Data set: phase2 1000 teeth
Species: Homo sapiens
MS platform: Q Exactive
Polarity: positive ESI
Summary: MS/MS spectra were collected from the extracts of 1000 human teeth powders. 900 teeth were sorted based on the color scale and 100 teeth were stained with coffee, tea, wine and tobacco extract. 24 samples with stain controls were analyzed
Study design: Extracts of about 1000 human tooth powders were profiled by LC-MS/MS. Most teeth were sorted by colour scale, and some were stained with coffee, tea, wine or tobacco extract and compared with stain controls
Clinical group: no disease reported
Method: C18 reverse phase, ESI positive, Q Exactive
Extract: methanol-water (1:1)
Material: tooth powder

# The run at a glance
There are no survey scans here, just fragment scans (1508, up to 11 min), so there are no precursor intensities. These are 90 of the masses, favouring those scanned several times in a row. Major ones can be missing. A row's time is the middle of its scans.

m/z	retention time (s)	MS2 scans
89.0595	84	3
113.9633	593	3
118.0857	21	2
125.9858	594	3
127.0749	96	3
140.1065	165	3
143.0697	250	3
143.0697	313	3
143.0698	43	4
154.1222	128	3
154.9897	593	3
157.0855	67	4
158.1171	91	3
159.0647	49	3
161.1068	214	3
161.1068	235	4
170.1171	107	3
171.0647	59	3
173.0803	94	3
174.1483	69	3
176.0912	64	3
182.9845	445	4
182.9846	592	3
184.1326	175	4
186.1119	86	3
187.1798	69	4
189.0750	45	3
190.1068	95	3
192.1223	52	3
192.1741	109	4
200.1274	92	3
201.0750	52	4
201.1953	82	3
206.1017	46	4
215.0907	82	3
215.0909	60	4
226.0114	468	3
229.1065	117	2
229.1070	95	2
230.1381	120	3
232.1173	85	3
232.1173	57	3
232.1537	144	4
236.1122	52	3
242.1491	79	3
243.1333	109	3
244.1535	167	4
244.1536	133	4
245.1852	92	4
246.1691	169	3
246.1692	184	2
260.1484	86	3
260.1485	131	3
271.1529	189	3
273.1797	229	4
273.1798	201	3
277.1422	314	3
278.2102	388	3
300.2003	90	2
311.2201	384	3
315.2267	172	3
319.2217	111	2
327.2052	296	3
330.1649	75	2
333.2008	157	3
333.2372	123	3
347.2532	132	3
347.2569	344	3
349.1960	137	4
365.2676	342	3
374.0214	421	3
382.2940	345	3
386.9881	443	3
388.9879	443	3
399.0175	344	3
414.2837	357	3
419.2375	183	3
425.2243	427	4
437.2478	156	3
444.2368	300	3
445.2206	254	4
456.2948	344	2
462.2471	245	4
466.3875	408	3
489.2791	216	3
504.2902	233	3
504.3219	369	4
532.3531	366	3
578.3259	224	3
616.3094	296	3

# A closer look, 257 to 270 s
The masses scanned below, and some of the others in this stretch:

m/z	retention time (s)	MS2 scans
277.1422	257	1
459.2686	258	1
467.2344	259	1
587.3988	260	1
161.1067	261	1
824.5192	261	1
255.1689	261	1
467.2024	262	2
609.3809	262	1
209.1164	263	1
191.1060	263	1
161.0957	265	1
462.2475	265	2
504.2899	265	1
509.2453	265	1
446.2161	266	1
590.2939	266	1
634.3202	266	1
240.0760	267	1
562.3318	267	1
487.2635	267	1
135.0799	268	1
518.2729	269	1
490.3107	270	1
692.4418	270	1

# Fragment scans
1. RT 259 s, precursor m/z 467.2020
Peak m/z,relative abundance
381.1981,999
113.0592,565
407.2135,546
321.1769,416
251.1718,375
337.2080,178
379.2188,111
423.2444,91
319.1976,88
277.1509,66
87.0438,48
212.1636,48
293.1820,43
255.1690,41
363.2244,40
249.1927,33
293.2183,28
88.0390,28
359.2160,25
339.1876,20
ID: Ion formula C25H32NaO7+; adduct and structure open. Another ion of the same compound would help confirm this.

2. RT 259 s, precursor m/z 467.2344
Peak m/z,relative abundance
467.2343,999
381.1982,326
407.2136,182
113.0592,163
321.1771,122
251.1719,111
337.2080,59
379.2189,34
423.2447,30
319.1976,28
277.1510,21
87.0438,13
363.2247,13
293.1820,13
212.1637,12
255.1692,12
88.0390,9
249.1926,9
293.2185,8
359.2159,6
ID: Fragment formulas: 407.2136 C19H32N2NaO6+, 381.1982 C17H30N2NaO6+. Ion C21H36N2NaO8+, likely [M+Na]+ of C21H36N2O8; structure open.

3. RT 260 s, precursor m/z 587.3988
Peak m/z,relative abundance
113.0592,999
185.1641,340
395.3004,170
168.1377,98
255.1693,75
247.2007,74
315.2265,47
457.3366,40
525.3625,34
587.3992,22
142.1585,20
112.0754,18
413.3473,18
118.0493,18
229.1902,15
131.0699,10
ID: Fragments: 255.1693 C13H23N2O3+, 185.1641 C10H21N2O+, 168.1377 C10H18NO+, 113.0592 C6H9O2+. Ion C29H55N4O8+, likely [M+H]+ of C29H54N4O8; structure open.

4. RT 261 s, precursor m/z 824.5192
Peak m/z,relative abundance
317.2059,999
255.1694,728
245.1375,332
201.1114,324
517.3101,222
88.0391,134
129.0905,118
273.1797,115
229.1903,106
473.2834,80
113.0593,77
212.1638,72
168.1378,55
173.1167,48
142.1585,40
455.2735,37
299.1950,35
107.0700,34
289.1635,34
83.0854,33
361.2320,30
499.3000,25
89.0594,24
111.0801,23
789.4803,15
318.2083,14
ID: Low-mass fragments fit 168.1378 C10H18NO+, 129.0905 C7H13O2+, 113.0593 C6H9O2+, 88.0391 C3H6NO2+.

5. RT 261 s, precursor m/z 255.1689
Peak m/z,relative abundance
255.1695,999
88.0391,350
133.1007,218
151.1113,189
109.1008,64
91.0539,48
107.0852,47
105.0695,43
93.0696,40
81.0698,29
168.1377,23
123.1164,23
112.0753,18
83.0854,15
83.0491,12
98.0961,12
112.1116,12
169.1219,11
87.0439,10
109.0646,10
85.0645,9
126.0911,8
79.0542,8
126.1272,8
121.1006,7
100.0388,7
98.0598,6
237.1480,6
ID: Fragments: 133.1007 C10H13+, 88.0391 C3H6NO2+. Best ion formula, uncertain: C13H23N2O3+. May be an in-source fragment.

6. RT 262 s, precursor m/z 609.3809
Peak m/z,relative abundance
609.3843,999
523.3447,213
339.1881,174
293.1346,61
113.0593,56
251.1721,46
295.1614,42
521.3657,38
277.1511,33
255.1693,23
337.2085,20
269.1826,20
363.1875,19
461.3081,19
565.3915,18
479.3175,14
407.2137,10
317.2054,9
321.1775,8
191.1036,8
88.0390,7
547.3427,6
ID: Comes out with scan 3, and together they fit one molecule, C29H54N4O8, as [M+H]+ there and [M+Na]+ here. That would make the ion C29H54N4NaO8+.

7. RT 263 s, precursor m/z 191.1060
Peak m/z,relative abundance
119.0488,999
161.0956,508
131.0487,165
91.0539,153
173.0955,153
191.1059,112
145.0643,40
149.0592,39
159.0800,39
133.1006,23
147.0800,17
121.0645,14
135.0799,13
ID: Assigned ions: 161.0956 C11H13O+, 119.0488 C8H7O+. Ion formula C12H15O2+; adduct and structure open. May be an in-source fragment.

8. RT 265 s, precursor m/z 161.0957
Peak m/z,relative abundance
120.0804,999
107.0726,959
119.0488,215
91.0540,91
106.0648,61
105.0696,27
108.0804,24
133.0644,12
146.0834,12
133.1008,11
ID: Mass differences fit C3H6 to 119.0488. Low-mass fragments fit 120.0804 C8H10N+, 106.0648 C7H8N+, 91.0540 C7H7+.

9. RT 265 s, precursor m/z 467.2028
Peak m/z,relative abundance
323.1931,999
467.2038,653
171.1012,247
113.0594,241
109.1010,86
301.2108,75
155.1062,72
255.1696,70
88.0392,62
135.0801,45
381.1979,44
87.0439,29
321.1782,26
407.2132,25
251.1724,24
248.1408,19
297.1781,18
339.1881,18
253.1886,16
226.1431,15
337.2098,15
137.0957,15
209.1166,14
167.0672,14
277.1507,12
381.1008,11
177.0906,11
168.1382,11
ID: Best ion formula, uncertain: C25H32NaO7+. Another ion of the same compound would help confirm this.

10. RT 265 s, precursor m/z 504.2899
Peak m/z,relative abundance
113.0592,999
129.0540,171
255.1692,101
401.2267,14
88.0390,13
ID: Fragments: 255.1692 C13H23N2O3+, 129.0540 C6H9O3+, 113.0592 C6H9O2+. Ion C23H42N3O9+, likely [M+NH4]+ of C23H38N2O9; structure open.

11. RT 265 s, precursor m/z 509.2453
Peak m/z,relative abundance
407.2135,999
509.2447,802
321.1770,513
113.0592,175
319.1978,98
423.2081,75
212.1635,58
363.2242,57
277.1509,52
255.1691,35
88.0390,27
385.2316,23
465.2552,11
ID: Elutes with scan 10, and together they fit one molecule, C23H38N2O9, as [M+NH4]+ there and [M+Na]+ here. So this ion is probably C23H38N2NaO9+.

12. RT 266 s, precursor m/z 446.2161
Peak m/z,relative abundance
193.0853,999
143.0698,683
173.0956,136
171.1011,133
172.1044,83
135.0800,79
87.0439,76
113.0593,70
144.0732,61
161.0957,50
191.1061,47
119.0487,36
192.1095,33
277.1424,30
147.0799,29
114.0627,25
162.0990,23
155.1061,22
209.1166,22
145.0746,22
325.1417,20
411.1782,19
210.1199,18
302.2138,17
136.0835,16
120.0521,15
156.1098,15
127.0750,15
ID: Fragments: 193.0853 C11H13O3+, 173.0956 C12H13O+, 171.1011 C9H15O3+, 143.0698 C7H11O3+, 135.0800 C9H11O+, 87.0439 C4H7O2+. Ion C24H32NO7+, likely [M+NH4]+ of C24H28O7; structure open.
Candidates for C24H28O7 [M+NH4]+, with the chance of each: 0.14 C=C(C)C(=O)OCC(O)COc1ccc(C(C)(C)c2ccc(OCC(=O)O)cc2)cc1 (in silico); 0.86 not listed

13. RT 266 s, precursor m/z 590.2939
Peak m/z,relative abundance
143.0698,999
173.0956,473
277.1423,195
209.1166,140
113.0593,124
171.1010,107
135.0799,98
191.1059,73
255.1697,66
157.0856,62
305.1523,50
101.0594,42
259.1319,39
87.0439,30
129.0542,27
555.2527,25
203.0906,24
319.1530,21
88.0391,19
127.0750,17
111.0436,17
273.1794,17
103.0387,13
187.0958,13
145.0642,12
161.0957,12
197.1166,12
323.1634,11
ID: Ranked ion formulas (unconfirmed): C31H44NO10+ 0.83. Top candidate: [M+NH4]+ of C31H40O10. Under C31H44NO10+: fragment formulas: 277.1423 C16H21O4+, 173.0956 C12H13O+, 143.0698 C7H11O3+.

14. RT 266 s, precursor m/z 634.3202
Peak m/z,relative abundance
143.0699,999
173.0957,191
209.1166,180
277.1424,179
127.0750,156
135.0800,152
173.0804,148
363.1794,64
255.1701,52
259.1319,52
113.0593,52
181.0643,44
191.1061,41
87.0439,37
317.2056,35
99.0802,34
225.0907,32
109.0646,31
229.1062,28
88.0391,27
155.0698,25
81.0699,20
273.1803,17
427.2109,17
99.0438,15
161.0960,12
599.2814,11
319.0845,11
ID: Assigned ions: 209.1166 C12H17O3+, 173.0957 C12H13O+, 143.0699 C7H11O3+. Best ion formula, uncertain: C33H48NO11+.

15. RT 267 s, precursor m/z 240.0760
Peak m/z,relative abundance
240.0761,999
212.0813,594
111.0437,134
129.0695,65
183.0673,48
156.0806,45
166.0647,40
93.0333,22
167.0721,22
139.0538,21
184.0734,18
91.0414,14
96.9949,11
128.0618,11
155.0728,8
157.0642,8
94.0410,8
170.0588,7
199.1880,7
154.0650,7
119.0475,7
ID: Assigned ions: 212.0813 C12H10N3O+, 166.0647 C12H8N+, 156.0806 C11H10N+, 129.0695 C10H9+. Ion C13H10N3O2+, likely [M+H]+ of C13H9N3O2; structure open.

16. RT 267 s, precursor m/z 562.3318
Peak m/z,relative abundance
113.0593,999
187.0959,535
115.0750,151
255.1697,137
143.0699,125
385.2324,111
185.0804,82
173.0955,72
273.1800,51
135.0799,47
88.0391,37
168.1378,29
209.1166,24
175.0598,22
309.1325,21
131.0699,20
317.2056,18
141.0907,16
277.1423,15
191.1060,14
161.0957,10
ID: Low-mass fragments fit 143.0699 C7H11O3+, 115.0750 C6H11O2+, 113.0593 C6H9O2+.

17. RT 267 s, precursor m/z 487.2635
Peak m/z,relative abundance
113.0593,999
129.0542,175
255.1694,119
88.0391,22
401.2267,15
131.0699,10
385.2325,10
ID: Appears at about the same time as scan 10, and the two masses fit one molecule, C23H38N2O9, as [M+NH4]+ there and [M+H]+ here. So this ion is probably C23H39N2O9+.

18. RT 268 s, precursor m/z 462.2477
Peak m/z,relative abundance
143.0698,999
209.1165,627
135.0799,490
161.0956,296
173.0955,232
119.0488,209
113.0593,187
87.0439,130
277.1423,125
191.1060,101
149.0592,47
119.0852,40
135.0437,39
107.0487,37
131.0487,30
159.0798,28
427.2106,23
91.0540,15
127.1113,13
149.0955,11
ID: Assigned product ions: 209.1165 C12H17O3+, 161.0956 C11H13O+, 143.0698 C7H11O3+, 135.0799 C9H11O+. Ion C25H36NO7+, likely [M+NH4]+ of C25H32O7; structure open. Class: Benzene and substituted derivatives.
Candidates for C25H32O7 [M+NH4]+, with the chance of each: 0.23 C=C(C)C(=O)OCC(O)COc1ccc(C(C)(C)c2ccc(OCC(O)CO)cc2)cc1 (in silico); 0.77 not listed

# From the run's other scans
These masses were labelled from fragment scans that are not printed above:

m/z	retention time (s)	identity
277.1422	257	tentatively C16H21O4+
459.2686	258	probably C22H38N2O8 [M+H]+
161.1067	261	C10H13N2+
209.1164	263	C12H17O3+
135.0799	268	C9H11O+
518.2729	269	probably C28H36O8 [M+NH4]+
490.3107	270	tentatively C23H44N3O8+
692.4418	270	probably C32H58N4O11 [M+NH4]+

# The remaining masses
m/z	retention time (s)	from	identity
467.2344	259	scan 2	probably C21H36N2O8 [M+Na]+
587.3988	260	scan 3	probably C29H54N4O8 [M+H]+
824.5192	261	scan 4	unknown
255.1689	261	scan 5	tentatively C13H23N2O3+
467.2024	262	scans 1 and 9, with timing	probably [M+Na]+ of the molecule that gives 462.2475 (C25H32O7)
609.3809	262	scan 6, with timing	probably [M+Na]+ of the molecule that gives 587.3988 (C29H54N4O8)
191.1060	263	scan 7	C12H15O2+
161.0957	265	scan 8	unknown
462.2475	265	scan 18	probably C25H32O7 [M+NH4]+
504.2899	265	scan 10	probably C23H38N2O9 [M+NH4]+
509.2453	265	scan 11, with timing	probably [M+Na]+ of the molecule that gives 504.2899 (C23H38N2O9)
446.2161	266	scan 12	probably C24H28O7 [M+NH4]+
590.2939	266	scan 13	unknown
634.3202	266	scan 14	tentatively C33H48NO11+
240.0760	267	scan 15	probably C13H9N3O2 [M+H]+
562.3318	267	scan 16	unknown
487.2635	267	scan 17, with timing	probably [M+H]+ of the molecule that gives 504.2899 (C23H38N2O9)

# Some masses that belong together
- At 260 s, 2 masses probably come from one molecule, C29H54N4O8: 587.3988 [M+H]+ and 609.3809 [M+Na]+.
- At 265 s, 2 masses probably come from one molecule, C25H32O7: 462.2475 [M+NH4]+ and 467.2024 [M+Na]+.
- At 265 s, 3 masses probably come from one molecule, C23H38N2O9: 504.2899 [M+NH4]+, 487.2635 [M+H]+ and 509.2453 [M+Na]+.